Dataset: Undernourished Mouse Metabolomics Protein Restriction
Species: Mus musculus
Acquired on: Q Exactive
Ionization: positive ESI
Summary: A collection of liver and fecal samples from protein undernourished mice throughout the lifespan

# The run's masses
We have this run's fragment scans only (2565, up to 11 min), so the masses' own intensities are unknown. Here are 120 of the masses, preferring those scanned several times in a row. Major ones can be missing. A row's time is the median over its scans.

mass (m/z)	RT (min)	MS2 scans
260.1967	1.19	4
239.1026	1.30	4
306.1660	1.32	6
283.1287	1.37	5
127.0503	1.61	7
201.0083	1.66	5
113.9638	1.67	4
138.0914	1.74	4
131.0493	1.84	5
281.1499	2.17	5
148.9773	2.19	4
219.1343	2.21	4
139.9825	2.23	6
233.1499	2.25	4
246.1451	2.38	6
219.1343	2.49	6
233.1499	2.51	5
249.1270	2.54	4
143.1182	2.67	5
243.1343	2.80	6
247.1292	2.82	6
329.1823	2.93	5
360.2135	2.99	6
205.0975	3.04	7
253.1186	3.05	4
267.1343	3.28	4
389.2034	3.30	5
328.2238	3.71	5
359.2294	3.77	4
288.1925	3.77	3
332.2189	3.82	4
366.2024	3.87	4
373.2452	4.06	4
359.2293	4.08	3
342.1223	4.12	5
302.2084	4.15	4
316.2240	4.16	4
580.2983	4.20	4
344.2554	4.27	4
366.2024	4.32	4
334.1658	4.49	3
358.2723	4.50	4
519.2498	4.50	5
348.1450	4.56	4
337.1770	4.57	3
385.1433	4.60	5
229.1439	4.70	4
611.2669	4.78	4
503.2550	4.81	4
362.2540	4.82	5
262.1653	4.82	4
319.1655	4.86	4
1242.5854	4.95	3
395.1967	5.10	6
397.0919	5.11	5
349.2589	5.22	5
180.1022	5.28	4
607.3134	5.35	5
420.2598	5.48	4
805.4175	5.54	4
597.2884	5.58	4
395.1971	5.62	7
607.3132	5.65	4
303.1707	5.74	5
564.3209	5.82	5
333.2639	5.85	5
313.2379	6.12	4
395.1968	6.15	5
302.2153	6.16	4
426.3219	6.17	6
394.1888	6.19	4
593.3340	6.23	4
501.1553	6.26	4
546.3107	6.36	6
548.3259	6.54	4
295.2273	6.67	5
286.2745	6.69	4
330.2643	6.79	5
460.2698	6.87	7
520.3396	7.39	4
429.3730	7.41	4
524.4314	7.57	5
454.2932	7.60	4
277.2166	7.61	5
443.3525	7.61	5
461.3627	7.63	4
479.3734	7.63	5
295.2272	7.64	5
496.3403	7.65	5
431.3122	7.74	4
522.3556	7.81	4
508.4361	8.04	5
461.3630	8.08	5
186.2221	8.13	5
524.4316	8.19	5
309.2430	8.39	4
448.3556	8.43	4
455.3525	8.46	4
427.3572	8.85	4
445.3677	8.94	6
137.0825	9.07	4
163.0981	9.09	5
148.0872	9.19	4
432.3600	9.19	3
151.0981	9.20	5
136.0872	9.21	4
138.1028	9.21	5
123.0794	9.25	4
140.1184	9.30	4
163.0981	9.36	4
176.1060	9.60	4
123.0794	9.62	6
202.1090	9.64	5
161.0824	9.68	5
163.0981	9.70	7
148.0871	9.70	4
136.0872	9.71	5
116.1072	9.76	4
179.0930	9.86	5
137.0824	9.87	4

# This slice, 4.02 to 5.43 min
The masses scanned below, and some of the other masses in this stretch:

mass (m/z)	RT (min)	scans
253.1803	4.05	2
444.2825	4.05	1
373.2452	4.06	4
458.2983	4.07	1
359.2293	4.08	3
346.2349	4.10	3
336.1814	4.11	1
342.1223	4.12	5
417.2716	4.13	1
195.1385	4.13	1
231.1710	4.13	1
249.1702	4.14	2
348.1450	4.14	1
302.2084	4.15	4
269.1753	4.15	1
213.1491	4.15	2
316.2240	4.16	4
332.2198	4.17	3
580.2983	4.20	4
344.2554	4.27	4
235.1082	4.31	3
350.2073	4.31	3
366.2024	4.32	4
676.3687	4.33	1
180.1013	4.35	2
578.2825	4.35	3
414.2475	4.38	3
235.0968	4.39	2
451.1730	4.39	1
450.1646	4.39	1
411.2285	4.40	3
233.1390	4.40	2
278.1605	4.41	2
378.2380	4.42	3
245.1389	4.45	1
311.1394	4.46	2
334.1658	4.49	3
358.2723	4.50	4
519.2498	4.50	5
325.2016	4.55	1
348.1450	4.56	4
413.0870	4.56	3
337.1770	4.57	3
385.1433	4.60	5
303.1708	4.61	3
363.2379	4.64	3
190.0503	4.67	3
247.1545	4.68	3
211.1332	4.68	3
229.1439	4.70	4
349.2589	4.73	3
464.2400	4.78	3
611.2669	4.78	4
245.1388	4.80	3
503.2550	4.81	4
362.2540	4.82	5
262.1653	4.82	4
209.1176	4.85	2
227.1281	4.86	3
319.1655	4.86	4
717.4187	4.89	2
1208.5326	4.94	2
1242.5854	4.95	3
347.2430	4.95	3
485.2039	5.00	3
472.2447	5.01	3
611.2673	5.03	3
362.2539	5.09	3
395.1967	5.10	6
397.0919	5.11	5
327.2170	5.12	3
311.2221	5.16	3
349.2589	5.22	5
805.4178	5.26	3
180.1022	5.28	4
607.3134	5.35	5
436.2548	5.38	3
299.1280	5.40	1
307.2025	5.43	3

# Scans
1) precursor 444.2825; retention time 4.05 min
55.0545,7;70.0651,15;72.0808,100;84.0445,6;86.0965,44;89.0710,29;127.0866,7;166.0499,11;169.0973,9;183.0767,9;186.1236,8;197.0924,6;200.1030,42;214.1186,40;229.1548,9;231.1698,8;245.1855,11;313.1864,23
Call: Ion C20H38N5O6+, likely [M+H]+ of C20H37N5O6; structure open.
Peaks:
  55.0545: C4H7+
  70.0651: C4H8N+
  72.0808: C4H10N+
  84.0445: C4H6NO+
  86.0965: C5H12N+
  89.0710: C3H9N2O+
  127.0866: C6H11N2O+
  166.0499: C8H8NO3+
  169.0973: C8H13N2O2+
  183.0767: C8H11N2O3+
  186.1236: C8H16N3O2+
  197.0924: C9H13N2O3+
  200.1030: C8H14N3O3+
  214.1186: C9H16N3O3+
  229.1548: C11H21N2O3+
  231.1698: C11H23N2O3+
  245.1855: C12H25N2O3+ (C8H13N3O3 lost)
  313.1864: C14H25N4O4+ (C6H13NO2 lost)

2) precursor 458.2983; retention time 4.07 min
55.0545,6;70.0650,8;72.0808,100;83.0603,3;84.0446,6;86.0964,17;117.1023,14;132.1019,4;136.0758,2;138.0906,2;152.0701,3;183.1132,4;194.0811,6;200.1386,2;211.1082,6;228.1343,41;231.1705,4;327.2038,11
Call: Ion C21H40N5O6+, likely [M+H]+ of C21H39N5O6; structure open.
Peaks:
  55.0545: C4H7+
  70.0650: C4H8N+
  72.0808: C4H10N+
  84.0446: C4H6NO+
  86.0964: C5H12N+
  117.1023: C5H13N2O+
  132.1019: C6H14NO2+
  183.1132: C9H15N2O2+
  194.0811: C10H12NO3+
  211.1082: C10H15N2O3+
  228.1343: C10H18N3O3+
  231.1705: C11H23N2O3+
  327.2038: C15H27N4O4+ (C6H13NO2 lost)
Chance of each structure for C21H39N5O6 [M+H]+:
  CC(C)CC(NC(=O)C(NC(=O)C(CCC(N)=O)NC(=O)C(N)C(C)C)C(C)C)C(=O)O (in silico) (7%)
  CCC(C)C(NC(=O)C(NC(=O)C(CCC(N)=O)NC(=O)C(N)C(C)C)C(C)C)C(=O)O (in silico) (3%)
  other (90%)

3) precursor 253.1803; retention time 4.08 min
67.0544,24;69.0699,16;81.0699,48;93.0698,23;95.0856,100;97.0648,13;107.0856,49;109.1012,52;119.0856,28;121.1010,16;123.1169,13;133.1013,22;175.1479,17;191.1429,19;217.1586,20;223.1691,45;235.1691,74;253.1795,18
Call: The ion is C15H25O3+.
Peaks:
  67.0544: C5H7+ (C10H18O3 lost)
  69.0699: C5H9+ (C10H16O3 lost)
  81.0699: C6H9+ (C9H16O3 lost)
  93.0698: C7H9+ (C8H16O3 lost)
  95.0856: C7H11+ (C8H14O3 lost)
  97.0648: C6H9O+ (C9H16O2 lost)
  107.0856: C8H11+ (C7H14O3 lost)
  109.1012: C8H13+ (C7H12O3 lost)
  119.0856: C9H11+ (C6H14O3 lost)
  121.1010: C9H13+ (C6H12O3 lost)
  123.1169: C9H15+ (C6H10O3 lost)
  133.1013: C10H13+ (C5H12O3 lost)
  175.1479: C13H19+ (C2H6O3 lost)
  191.1429: C13H19O+ (C2H6O2 lost)
  217.1586: C15H21O+ (2 H2O lost)
  223.1691: C14H23O2+ (CH2O lost)
  235.1691: C15H23O2+ (H2O lost)
  253.1795: precursor

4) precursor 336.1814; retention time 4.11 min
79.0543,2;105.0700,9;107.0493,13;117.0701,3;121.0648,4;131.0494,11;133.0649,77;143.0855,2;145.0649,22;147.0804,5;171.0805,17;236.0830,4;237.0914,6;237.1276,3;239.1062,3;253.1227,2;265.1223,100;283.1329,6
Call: The ion is C18H26NO5+.
Peaks:
  105.0700: C8H9+
  107.0493: C7H7O+
  121.0648: C8H9O+
  131.0494: C9H7O+
  133.0649: C9H9O+
  145.0649: C10H9O+ (C8H17NO4 lost)
  147.0804: C10H11O+ (C8H15NO4 lost)
  171.0805: C12H11O+ (C6H15NO4 lost)
  237.0914: C16H13O2+
  265.1223: C18H17O2+
  283.1329: C18H19O3+ (2 H2O + NH3 lost)

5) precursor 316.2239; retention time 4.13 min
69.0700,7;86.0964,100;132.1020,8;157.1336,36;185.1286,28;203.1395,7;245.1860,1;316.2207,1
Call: Ion C15H30N3O4+, likely [M+H]+ of C15H29N3O4; structure open.
Peaks:
  69.0700: C5H9+
  86.0964: C5H12N+
  132.1020: C6H14NO2+ (C9H16N2O2 lost)
  157.1336: C8H17N2O+ (C7H13NO3 lost)
  185.1286: C9H17N2O2+ (C6H13NO2 lost)
  203.1395: C9H19N2O3+ (C6H11NO lost)
  316.2207: precursor
Chance of each structure for C15H29N3O4 [M+H]+:
  Leu-Ala-Leu, CC(C)CC(N)C(=O)NC(C)C(=O)NC(CC(C)C)C(=O)O (13%)
  other (87%)

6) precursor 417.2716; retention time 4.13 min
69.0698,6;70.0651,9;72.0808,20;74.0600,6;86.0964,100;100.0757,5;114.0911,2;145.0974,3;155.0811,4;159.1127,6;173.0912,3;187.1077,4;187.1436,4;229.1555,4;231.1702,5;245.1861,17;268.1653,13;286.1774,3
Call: Ion C19H37N4O6+, likely [M+H]+ of C19H36N4O6; structure open.
Peaks:
  69.0698: C5H9+
  70.0651: C4H8N+
  72.0808: C4H10N+
  74.0600: C3H8NO+
  86.0964: C5H12N+
  100.0757: C5H10NO+
  159.1127: C7H15N2O2+
  187.1077: C8H15N2O3+
  229.1555: C11H21N2O3+ (C8H16N2O3 lost)
  231.1702: C11H23N2O3+ (C8H14N2O3 lost)
  245.1861: C12H25N2O3+ (C7H12N2O3 lost)
  268.1653: C13H22N3O3+ (C6H15NO3 lost)
Chance of each structure for C19H36N4O6 [M+H]+:
  CCC(C)C(NC(=O)C(CC(C)C)NC(=O)C(NC(=O)C(C)N)C(C)O)C(=O)O (in silico) (7%)
  CCC(C)C(NC(=O)C(NC(=O)C(C)N)C(C)O)C(=O)NC(CC(C)C)C(=O)O (in silico) (4%)
  CCC(C)C(NC(=O)C(NC(=O)C(NC(=O)C(C)N)C(C)O)C(C)CC)C(=O)O (in silico) (3%)
  other (86%)

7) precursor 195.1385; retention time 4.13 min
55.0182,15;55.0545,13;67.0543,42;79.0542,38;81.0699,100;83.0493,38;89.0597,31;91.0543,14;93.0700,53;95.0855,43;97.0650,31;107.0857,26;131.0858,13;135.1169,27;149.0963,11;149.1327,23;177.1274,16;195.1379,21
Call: The ion is C12H19O2+.
Peaks:
  55.0182: C3H3O+ (C9H16O lost)
  55.0545: C4H7+ (C8H12O2 lost)
  67.0543: C5H7+ (C7H12O2 lost)
  79.0542: C6H7+ (C6H12O2 lost)
  81.0699: C6H9+ (C6H10O2 lost)
  83.0493: C5H7O+ (C7H12O lost)
  91.0543: C7H7+ (C5H12O2 lost)
  93.0700: C7H9+ (C5H10O2 lost)
  95.0855: C7H11+ (C5H8O2 lost)
  97.0650: C6H9O+ (C6H10O lost)
  107.0857: C8H11+ (C4H8O2 lost)
  131.0858: C10H11+
  135.1169: C10H15+ (C2H4O2 lost)
  149.0963: C10H13O+ (C2H6O lost)
  149.1327: C11H17+ (CH2O2 lost)
  177.1274: C12H17O+ (H2O lost)
  195.1379: precursor

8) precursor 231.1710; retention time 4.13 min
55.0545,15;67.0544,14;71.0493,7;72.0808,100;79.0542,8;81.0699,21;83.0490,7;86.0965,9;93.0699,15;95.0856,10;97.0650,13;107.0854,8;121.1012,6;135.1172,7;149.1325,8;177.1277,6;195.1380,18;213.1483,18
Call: Ion C11H23N2O3+, likely [M+H]+ of C11H22N2O3; structure open.
Peaks:
  55.0545: C4H7+ (C7H16N2O3 lost)
  67.0544: C5H7+ (C6H16N2O3 lost)
  71.0493: C4H7O+ (C7H16N2O2 lost)
  72.0808: C4H10N+ (C7H13NO3 lost)
  79.0542: C6H7+
  81.0699: C6H9+ (C5H14N2O3 lost)
  83.0490: C5H7O+ (C6H16N2O2 lost)
  86.0965: C5H12N+ (C6H11NO3 lost)
  93.0699: C7H9+
  95.0856: C7H11+ (C4H12N2O3 lost)
  97.0650: C6H9O+ (C5H14N2O2 lost)
  107.0854: C8H11+
  121.1012: C9H13+
  135.1172: C10H15+

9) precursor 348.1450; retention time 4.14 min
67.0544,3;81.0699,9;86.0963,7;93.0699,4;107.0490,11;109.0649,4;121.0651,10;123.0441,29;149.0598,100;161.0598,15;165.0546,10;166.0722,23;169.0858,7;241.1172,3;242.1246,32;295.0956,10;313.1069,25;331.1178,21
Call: Ion C18H22NO6+, likely [M+NH4]+ of C18H18O6; structure open.
Peaks:
  81.0699: C6H9+
  107.0490: C7H7O+
  109.0649: C7H9O+
  121.0651: C8H9O+
  123.0441: C7H7O2+
  149.0598: C9H9O2+ (C9H13NO4 lost)
  161.0598: C10H9O2+ (C8H13NO4 lost)
  165.0546: C9H9O3+ (C9H13NO3 lost)
  169.0858: C9H13O3+ (C9H9NO3 lost)
  295.0956: C18H15O4+ (2 H2O + NH3 lost)
  313.1069: C18H17O5+ (H2O + NH3 lost)
  331.1178: C18H19O6+ (NH3 lost)

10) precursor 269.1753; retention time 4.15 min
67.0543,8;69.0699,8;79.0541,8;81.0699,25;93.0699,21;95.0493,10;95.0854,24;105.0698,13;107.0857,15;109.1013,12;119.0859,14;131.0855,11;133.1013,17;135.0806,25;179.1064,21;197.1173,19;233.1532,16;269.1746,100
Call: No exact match. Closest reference: FA 18:2;O3 ([M+H-H2O]+ 311.2217), shifted by -42.0470 (-C3H6). 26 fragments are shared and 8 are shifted. Ion formula C15H25O4+. The formula is firmer than the structure.
Peaks:
  67.0543: C5H7+
  69.0699: C5H9+
  79.0541: C6H7+ (C9H18O4 lost)
  81.0699: C6H9+ (C9H16O4 lost)
  93.0699: C7H9+ (C8H16O4 lost)
  95.0493: C6H7O+ (C9H18O3 lost)
  95.0854: C7H11+ (C8H14O4 lost)
  105.0698: C8H9+ (C7H16O4 lost)
  107.0857: C8H11+ (C7H14O4 lost)
  109.1013: C8H13+ (C7H12O4 lost)
  119.0859: C9H11+ (C6H14O4 lost)
  131.0855: C10H11+
  133.1013: C10H13+ (C5H12O4 lost)
  135.0806: C9H11O+ (C6H14O3 lost)
  233.1532: C15H21O2+ (2 H2O lost)
  269.1746: precursor

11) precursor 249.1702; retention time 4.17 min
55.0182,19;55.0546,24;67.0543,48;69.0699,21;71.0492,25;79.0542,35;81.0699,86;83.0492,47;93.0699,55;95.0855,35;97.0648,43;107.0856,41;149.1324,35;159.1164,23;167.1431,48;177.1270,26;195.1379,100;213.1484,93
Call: Ion C12H25O5+, likely [M+H]+ of C12H24O5; structure open.
Peaks:
  55.0182: C3H3O+
  55.0546: C4H7+ (C8H18O5 lost)
  67.0543: C5H7+
  69.0699: C5H9+ (C7H16O5 lost)
  71.0492: C4H7O+ (C8H18O4 lost)
  79.0542: C6H7+
  81.0699: C6H9+
  83.0492: C5H7O+
  93.0699: C7H9+
  95.0855: C7H11+
  97.0648: C6H9O+
  107.0856: C8H11+
  149.1324: C11H17+
  159.1164: C12H15+
  167.1431: C11H19O+
  177.1270: C12H17O+
  195.1379: C12H19O2+ (3 H2O lost)
  213.1484: C12H21O3+ (2 H2O lost)
Chance of each structure for C12H24O5 [M+H]+:
  O=C(O)CCCCCCCCC(O)C(O)CO (in silico) (9%)
  O=C(O)CCCCCCCC(O)C(O)CCO (in silico) (3%)
  other (88%)

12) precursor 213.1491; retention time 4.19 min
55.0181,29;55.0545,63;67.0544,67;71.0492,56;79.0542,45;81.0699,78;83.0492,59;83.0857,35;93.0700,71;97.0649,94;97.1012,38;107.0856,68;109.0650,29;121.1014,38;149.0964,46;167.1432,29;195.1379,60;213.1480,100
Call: Comes out with scan 11, and together they fit one molecule, C12H24O5, as [M+H]+ there and [M+H-2H2O]+ here. So this ion is probably C12H21O3+.
Peaks:
  55.0181: C3H3O+ (C9H18O2 lost)
  55.0545: C4H7+ (C8H14O3 lost)
  67.0544: C5H7+ (C7H14O3 lost)
  71.0492: C4H7O+ (C8H14O2 lost)
  79.0542: C6H7+ (C6H14O3 lost)
  81.0699: C6H9+ (C6H12O3 lost)
  83.0492: C5H7O+ (C7H14O2 lost)
  83.0857: C6H11+ (C6H10O3 lost)
  93.0700: C7H9+ (C5H12O3 lost)
  97.0649: C6H9O+ (C6H12O2 lost)
  97.1012: C7H13+ (C5H8O3 lost)
  107.0856: C8H11+ (C4H10O3 lost)
  109.0650: C7H9O+ (C5H12O2 lost)
  121.1014: C9H13+ (C3H8O3 lost)
  149.0964: C10H13O+
  167.1432: C11H19O+ (CH2O2 lost)
  195.1379: C12H19O2+ (H2O lost)
  213.1480: precursor

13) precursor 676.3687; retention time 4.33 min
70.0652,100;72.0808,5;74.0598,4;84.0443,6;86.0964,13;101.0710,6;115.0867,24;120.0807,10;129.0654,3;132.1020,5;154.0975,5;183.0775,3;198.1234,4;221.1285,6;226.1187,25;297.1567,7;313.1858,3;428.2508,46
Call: Ion C32H50N7O9+, likely [M+H]+ of C32H49N7O9; structure open. This scan alone may not settle the call.
Peaks:
  70.0652: C4H8N+
  72.0808: C4H10N+
  84.0443: C4H6NO+
  86.0964: C5H12N+
  101.0710: C4H9N2O+
  115.0867: C5H11N2O+
  120.0807: C8H10N+
  132.1020: C6H14NO2+
  154.0975: C7H12N3O+
  221.1285: C12H17N2O2+
  226.1187: C10H16N3O3+
  297.1567: C13H21N4O4+
  428.2508: C19H34N5O6+

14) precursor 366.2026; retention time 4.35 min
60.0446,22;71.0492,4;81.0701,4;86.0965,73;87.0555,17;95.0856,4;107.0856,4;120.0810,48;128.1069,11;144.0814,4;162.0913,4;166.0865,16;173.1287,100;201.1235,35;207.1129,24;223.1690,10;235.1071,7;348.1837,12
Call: [M+H]+ of C18H27N3O5; a weak lead is Ser-Leu-Phe, CC(C)CC(NC(=O)C(N)CO)C(=O)NC(Cc1ccccc1)C(=O)O or something close to it. Likely class: Polypeptides.
Peaks:
  60.0446: C2H6NO+
  81.0701: C6H9+
  86.0965: C5H12N+
  87.0555: C3H7N2O+
  120.0810: C8H10N+
  128.1069: C7H14NO+
  162.0913: C10H12NO+
  166.0865: C9H12NO2+
  173.1287: C8H17N2O2+ (C10H11NO3 lost)
  201.1235: C9H17N2O3+ (C9H11NO2 lost)
  207.1129: C11H15N2O2+ (C7H13NO3 lost)
  223.1690: C14H23O2+ (C4H5N3O3 lost)
  235.1071: C12H15N2O3+ (C6H13NO2 lost)
Chance of each structure for C18H27N3O5 [M+H]+:
  Ser-Leu-Phe, CC(C)CC(NC(=O)C(N)CO)C(=O)NC(Cc1ccccc1)C(=O)O (26%)
  Ser-Ile-Phe, CCC(C)C(NC(=O)C(N)CO)C(=O)NC(Cc1ccccc1)C(=O)O (7%)
  other (67%)

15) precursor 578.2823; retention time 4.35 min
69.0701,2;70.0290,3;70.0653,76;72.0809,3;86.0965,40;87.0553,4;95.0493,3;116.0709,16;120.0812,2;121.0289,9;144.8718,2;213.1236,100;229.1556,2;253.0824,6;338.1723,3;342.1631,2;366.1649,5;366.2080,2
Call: Ion formula probably C27H40N5O9+.
Peaks:
  70.0653: C4H8N+
  86.0965: C5H12N+
  116.0709: C5H10NO2+
  121.0289: C7H5O2+
  213.1236: C10H17N2O3+
  253.0824: C11H13N2O5+
  366.1649: C17H24N3O6+

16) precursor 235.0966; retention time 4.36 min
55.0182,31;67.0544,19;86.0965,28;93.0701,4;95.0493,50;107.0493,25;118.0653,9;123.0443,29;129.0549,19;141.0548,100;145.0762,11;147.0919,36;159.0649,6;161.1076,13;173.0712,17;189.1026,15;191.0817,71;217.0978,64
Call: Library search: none. No confident formula. Small ions: 161.1076 C10H13N2+, 145.0762 C9H9N2+, 141.0548 C7H9O3+, 129.0549 C6H9O3+, 123.0443 C7H7O2+, 118.0653 C8H8N+, 107.0493 C7H7O+, 95.0493 C6H7O+, 86.0965 C5H12N+, 67.0544 C5H7+, 55.0182 C3H3O+.

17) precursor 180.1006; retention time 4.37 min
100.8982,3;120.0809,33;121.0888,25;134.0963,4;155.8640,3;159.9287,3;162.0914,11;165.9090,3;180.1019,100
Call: Ion C10H14NO2+, likely [M+H]+ of C10H13NO2; structure open.
Peaks:
  120.0809: C8H10N+ (C2H4O2 lost)
  121.0888: C8H11N+•
  134.0963: C9H12N+ (CH2O2 lost)
  162.0914: C10H12NO+ (H2O lost)
  180.1019: precursor

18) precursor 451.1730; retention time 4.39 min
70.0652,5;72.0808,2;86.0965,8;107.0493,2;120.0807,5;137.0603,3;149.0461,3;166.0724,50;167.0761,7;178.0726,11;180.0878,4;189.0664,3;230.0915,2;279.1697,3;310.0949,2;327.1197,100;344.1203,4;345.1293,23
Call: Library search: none. Formula candidates: C22H31N2O4S2+, score 0.61. If right, neutral C22H30N2O4S2, [M+H]+. Assuming C22H31N2O4S2+: fragments: 345.1293 C15H25N2O3S2+, 327.1197 C15H23N2O2S2+, 180.0878 C7H18NS2+, 178.0726 C7H16NS2+, 166.0724 C6H16NS2+, 120.0807 C8H10N+, 86.0965 C5H12N+, 70.0652 C4H8N+.

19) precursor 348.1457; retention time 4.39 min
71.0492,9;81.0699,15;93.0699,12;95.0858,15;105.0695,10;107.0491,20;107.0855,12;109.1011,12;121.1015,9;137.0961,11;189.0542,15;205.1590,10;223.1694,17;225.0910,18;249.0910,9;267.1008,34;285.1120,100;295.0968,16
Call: Ion formula probably C18H22NO6+. This scan alone may not settle the call.
Peaks:
  71.0492: C4H7O+
  81.0699: C6H9+
  93.0699: C7H9+
  95.0858: C7H11+
  105.0695: C8H9+
  107.0491: C7H7O+
  107.0855: C8H11+
  109.1011: C8H13+
  121.1015: C9H13+
  137.0961: C9H13O+
  189.0542: C11H9O3+ (C7H13NO3 lost)
  225.0910: C15H13O2+ (C3H9NO4 lost)
  249.0910: C17H13O2+
  267.1008: C17H15O3+
  285.1120: C17H17O4+ (CH5NO2 lost)
  295.0968: C18H15O4+ (2 H2O + NH3 lost)

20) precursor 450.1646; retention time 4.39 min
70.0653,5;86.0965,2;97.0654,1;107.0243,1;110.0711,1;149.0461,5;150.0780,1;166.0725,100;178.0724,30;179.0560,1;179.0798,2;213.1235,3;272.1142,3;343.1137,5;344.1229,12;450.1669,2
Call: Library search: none. No confident formula. Small ions: 166.0725 C6H8N5O+, 70.0653 C4H8N+.

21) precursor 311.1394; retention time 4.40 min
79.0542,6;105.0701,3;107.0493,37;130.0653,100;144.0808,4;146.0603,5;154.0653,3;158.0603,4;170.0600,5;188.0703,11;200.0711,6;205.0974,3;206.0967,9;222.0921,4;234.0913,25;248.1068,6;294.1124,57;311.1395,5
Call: [M+H]+ of C18H18N2O3; a weak lead is O=C(O)C(Cc1c[nH]c2ccccc12)NCc1ccc(O)cc1 or something close to it.
Peaks:
  79.0542: C6H7+
  107.0493: C7H7O+
  130.0653: C9H8N+ (C9H11NO3 lost)
  146.0603: C9H8NO+ (C9H11NO2 lost)
  170.0600: C11H8NO+ (C7H11NO2 lost)
  188.0703: C11H10NO2+ (C7H9NO lost)
  200.0711: C12H10NO2+ (C6H9NO lost)
  206.0967: C15H12N+ (C3H7NO3 lost)
  222.0921: C15H12NO+ (C3H7NO2 lost)
  234.0913: C16H12NO+ (C2H7NO2 lost)
  248.1068: C17H14NO+ (CH5NO2 lost)
  294.1124: C18H16NO3+ (NH3 lost)
  311.1395: precursor
Chance of each structure for C18H18N2O3 [M+H]+:
  O=C(O)C(Cc1c[nH]c2ccccc12)NCc1ccc(O)cc1 (31%)
  other (69%)

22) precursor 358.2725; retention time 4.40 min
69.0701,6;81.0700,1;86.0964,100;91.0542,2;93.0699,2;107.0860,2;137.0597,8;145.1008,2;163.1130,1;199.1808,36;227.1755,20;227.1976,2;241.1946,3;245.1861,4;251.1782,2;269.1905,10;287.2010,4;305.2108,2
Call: Ion C18H36N3O4+, likely [M+H]+ of C18H35N3O4; structure open.
Peaks:
  69.0701: C5H9+
  86.0964: C5H12N+
  137.0597: C8H9O2+
  199.1808: C11H23N2O+ (C7H13NO3 lost)
  227.1755: C12H23N2O2+ (C6H13NO2 lost)
  245.1861: C12H25N2O3+ (C6H11NO lost)
Chance of each structure for C18H35N3O4 [M+H]+:
  Leu-leu-leu, CC(C)CC(N)C(=O)NC(CC(C)C)C(=O)NC(CC(C)C)C(=O)O (15%)
  Ile-Ile-Ile, CCC(C)C(N)C(=O)NC(C(=O)NC(C(=O)O)C(C)CC)C(C)CC (4%)
  other (81%)

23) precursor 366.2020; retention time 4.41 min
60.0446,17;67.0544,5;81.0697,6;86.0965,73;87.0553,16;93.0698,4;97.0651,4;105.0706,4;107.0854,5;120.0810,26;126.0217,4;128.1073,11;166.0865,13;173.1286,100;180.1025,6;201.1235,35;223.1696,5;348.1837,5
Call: [M+H]+ of C18H27N3O5; a weak lead is Ser-Leu-Phe, CC(C)CC(NC(=O)C(N)CO)C(=O)NC(Cc1ccccc1)C(=O)O or something close to it.
Peaks:
  60.0446: C2H6NO+
  67.0544: C5H7+
  81.0697: C6H9+
  86.0965: C5H12N+
  87.0553: C3H7N2O+
  93.0698: C7H9+
  97.0651: C6H9O+
  105.0706: C8H9+
  107.0854: C8H11+
  120.0810: C8H10N+
  128.1073: C7H14NO+
  166.0865: C9H12NO2+
  173.1286: C8H17N2O2+ (C10H11NO3 lost)
  180.1025: C10H14NO2+ (C8H14N2O3 lost)
  201.1235: C9H17N2O3+ (C9H11NO2 lost)
  223.1696: C14H23O2+ (C4H5N3O3 lost)
Chance of each structure for C18H27N3O5 [M+H]+:
  Ser-Leu-Phe, CC(C)CC(NC(=O)C(N)CO)C(=O)NC(Cc1ccccc1)C(=O)O (26%)
  Ser-Ile-Phe, CCC(C)C(NC(=O)C(N)CO)C(=O)NC(Cc1ccccc1)C(=O)O (7%)
  other (67%)

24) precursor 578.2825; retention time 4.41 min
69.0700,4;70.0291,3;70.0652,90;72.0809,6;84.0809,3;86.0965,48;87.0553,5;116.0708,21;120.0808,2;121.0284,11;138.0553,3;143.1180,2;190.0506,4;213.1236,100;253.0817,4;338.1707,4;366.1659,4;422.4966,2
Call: Ion formula probably C27H40N5O9+.
Peaks:
  70.0652: C4H8N+
  72.0809: C4H10N+
  86.0965: C5H12N+
  87.0553: C3H7N2O+
  116.0708: C5H10NO2+
  121.0284: C7H5O2+
  213.1236: C10H17N2O3+
  253.0817: C11H13N2O5+
  338.1707: C16H24N3O5+
  366.1659: C17H24N3O6+

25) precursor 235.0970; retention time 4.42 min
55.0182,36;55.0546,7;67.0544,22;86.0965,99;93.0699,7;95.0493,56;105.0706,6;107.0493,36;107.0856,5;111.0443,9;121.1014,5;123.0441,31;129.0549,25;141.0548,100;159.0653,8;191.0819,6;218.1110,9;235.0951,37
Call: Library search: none. No confident formula. Small ions: 141.0548 C7H9O3+, 129.0549 C6H9O3+, 123.0441 C7H7O2+, 121.1014 C9H13+, 111.0443 C6H7O2+, 107.0856 C8H11+, 107.0493 C7H7O+, 105.0706 C8H9+, 95.0493 C6H7O+, 93.0699 C7H9+, 86.0965 C5H12N+, 67.0544 C5H7+, 55.0546 C4H7+, 55.0182 C3H3O+.

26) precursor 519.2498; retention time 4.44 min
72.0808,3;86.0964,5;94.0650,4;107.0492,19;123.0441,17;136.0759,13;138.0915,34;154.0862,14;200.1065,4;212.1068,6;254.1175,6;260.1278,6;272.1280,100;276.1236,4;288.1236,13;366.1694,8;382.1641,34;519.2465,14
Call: Ion formula probably C30H35N2O6+.
Peaks:
  86.0964: C5H12N+
  107.0492: C7H7O+
  123.0441: C7H7O2+
  136.0759: C8H10NO+
  138.0915: C8H12NO+
  154.0862: C8H12NO2+
  212.1068: C14H14NO+
  254.1175: C16H16NO2+
  260.1278: C15H18NO3+
  272.1280: C16H18NO3+
  276.1236: C15H18NO4+
  288.1236: C16H18NO4+
  366.1694: C22H24NO4+ (C8H11NO2 lost)
  382.1641: C22H24NO5+ (C8H11NO lost)
  519.2465: precursor

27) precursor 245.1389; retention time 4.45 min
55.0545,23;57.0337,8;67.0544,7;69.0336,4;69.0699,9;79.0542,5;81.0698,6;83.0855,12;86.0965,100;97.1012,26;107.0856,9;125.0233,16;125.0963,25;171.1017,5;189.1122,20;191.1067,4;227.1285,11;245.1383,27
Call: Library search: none. No confident formula. Mass differences fit H2O to 227.1285, C6H10O5 to 83.0855. Small ions: 125.0963 C8H13O+, 107.0856 C8H11+, 97.1012 C7H13+, 86.0965 C5H12N+, 83.0855 C6H11+, 81.0698 C6H9+, 79.0542 C6H7+, 69.0699 C5H9+, 67.0544 C5H7+, 57.0337 C3H5O+, 55.0545 C4H7+.

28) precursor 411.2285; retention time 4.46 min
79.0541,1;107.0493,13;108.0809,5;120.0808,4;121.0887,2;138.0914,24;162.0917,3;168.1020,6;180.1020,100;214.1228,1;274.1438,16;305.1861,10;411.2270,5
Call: Ion C24H31N2O4+, likely [M+H]+ of C24H30N2O4; structure open.
Peaks:
  107.0493: C7H7O+
  108.0809: C7H10N+
  120.0808: C8H10N+
  138.0914: C8H12NO+
  168.1020: C9H14NO2+
  180.1020: C10H14NO2+
  274.1438: C16H20NO3+ (C8H11NO lost)
  305.1861: C17H25N2O3+ (C7H6O lost)
  411.2270: precursor

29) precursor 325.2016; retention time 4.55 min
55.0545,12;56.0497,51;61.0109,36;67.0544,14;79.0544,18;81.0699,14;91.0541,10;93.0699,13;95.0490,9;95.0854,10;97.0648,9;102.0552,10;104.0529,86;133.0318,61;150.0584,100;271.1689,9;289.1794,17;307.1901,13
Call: The ion is C18H29O5+. This scan alone may not settle the call. Some main peaks are unassigned, so the spectrum may be mixed.

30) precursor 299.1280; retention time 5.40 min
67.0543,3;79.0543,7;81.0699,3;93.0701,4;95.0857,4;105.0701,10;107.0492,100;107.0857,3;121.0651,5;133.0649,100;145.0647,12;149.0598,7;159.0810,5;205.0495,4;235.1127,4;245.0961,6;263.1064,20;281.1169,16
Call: Putatively Enterolactone (C18H18O4, [M+H]+): O=C1OCC(Cc2cccc(O)c2)C1Cc1cccc(O)c1 Stereochemistry is not determined.
Peaks:
  79.0543: C6H7+
  105.0701: C8H9+ (C10H10O4 lost)
  107.0492: C7H7O+ (*Cc1cccc(O)c1)
  121.0651: C8H9O+ (C10H10O3 lost)
  133.0649: C9H9O+ (C9H10O3 lost)
  145.0647: C10H9O+ (C8H10O3 lost)
  149.0598: C9H9O2+ (C9H10O2 lost)
  159.0810: C11H11O+ (C7H8O3 lost)
  235.1127: C17H15O+ (CH2O2 + H2O lost)
  245.0961: C18H13O+ (3 H2O lost)
  263.1064: C18H15O2+ (2 H2O lost)
  281.1169: C18H17O3+ (H2O lost)

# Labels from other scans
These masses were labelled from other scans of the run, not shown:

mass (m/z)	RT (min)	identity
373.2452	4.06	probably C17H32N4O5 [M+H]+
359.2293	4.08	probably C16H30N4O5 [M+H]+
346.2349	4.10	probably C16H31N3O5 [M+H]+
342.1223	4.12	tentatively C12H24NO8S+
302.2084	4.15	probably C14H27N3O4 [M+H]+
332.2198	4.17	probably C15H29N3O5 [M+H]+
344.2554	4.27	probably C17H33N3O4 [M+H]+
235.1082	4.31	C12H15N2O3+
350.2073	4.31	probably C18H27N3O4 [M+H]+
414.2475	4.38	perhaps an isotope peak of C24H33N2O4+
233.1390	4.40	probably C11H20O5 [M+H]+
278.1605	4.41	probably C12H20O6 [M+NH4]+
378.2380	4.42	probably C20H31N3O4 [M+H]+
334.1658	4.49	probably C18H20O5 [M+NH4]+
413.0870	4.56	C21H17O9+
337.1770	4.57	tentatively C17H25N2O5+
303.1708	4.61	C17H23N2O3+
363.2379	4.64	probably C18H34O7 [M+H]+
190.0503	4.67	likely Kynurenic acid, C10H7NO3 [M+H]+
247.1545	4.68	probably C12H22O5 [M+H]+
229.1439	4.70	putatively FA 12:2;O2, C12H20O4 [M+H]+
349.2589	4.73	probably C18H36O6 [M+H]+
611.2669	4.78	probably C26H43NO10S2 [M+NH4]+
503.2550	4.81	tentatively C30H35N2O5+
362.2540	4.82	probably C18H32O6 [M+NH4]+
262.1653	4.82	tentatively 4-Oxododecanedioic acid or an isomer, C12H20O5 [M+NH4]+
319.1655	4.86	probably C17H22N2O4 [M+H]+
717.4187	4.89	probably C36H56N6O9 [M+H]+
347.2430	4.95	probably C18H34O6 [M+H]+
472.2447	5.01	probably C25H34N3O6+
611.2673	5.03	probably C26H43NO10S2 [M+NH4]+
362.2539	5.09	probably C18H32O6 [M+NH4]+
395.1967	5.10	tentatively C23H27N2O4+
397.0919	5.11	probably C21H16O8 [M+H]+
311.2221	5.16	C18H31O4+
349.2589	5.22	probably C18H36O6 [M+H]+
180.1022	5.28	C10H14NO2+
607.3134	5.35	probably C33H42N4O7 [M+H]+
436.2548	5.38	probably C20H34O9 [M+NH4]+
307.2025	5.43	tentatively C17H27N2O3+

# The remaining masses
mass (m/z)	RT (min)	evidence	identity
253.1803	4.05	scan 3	C15H25O3+
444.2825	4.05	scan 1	probably C20H37N5O6 [M+H]+
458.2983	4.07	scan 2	probably C21H39N5O6 [M+H]+
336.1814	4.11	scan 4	C18H26NO5+
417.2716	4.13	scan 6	probably C19H36N4O6 [M+H]+
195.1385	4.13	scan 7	C12H19O2+
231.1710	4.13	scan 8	probably C11H22N2O3 [M+H]+
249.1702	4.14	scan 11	probably C12H24O5 [M+H]+
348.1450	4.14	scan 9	probably C18H18O6 [M+NH4]+
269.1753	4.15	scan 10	C15H25O4+
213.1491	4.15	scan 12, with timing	probably [M+H-2H2O]+ of the molecule that gives 249.1702 (C12H24O5)
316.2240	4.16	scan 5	probably C15H29N3O4 [M+H]+
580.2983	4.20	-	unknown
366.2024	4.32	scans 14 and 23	tentatively Ser-Leu-Phe or an isomer, C18H27N3O5 [M+H]+
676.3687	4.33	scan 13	probably C32H49N7O9 [M+H]+
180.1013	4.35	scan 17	probably C10H13NO2 [M+H]+
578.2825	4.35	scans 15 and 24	tentatively C27H40N5O9+
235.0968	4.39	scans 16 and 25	unknown
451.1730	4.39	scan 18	unknown
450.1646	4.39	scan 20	unknown
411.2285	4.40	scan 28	probably C24H30N2O4 [M+H]+
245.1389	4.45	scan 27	unknown
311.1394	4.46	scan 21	tentatively O=C(O)C(Cc1c[nH]c2ccccc12)NCc1ccc(O)cc1 or an isomer, C18H18N2O3 [M+H]+
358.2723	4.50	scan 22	probably C18H35N3O4 [M+H]+
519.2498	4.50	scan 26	tentatively C30H35N2O6+
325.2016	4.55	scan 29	probably C18H29O5+ (the spectrum may be mixed)
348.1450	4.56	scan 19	tentatively C18H22NO6+
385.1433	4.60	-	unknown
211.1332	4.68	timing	probably [M+H-H2O]+ of the molecule that gives 229.1439 (putatively FA 12:2;O2)
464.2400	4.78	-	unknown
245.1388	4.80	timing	probably [M+H]+ of the molecule that gives 262.1653 (tentatively 4-Oxododecanedioic acid or an isomer)
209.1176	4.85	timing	probably [M+H-2H2O]+ of the molecule that gives 262.1653 (tentatively 4-Oxododecanedioic acid or an isomer)
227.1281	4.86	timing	probably [M+H-H2O]+ of the molecule that gives 262.1653 (tentatively 4-Oxododecanedioic acid or an isomer)
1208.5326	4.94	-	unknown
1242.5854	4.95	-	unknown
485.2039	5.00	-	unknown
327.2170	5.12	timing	probably [M+H-H2O]+ of the molecule that gives 362.2539 (C18H32O6)
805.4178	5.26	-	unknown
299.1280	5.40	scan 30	putatively Enterolactone, C18H18O4 [M+H]+

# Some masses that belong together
- At 4.14 min, 2 masses probably come from one molecule, C12H24O5: 249.1702 [M+H]+ and 213.1491 [M+H-2H2O]+.
- At 4.70 min, 2 masses probably come from one molecule, putatively FA 12:2;O2 (C12H20O4): 229.1439 [M+H]+ and 211.1332 [M+H-H2O]+.
- At 4.82 min, 4 masses probably come from one molecule, tentatively 4-Oxododecanedioic acid or an isomer (C12H20O5): 262.1653 [M+NH4]+, 245.1388 [M+H]+, 227.1281 [M+H-H2O]+ and 209.1176 [M+H-2H2O]+.
- At 5.09 min, 2 masses probably come from one molecule, C18H32O6: 362.2539 [M+NH4]+ and 327.2170 [M+H-H2O]+.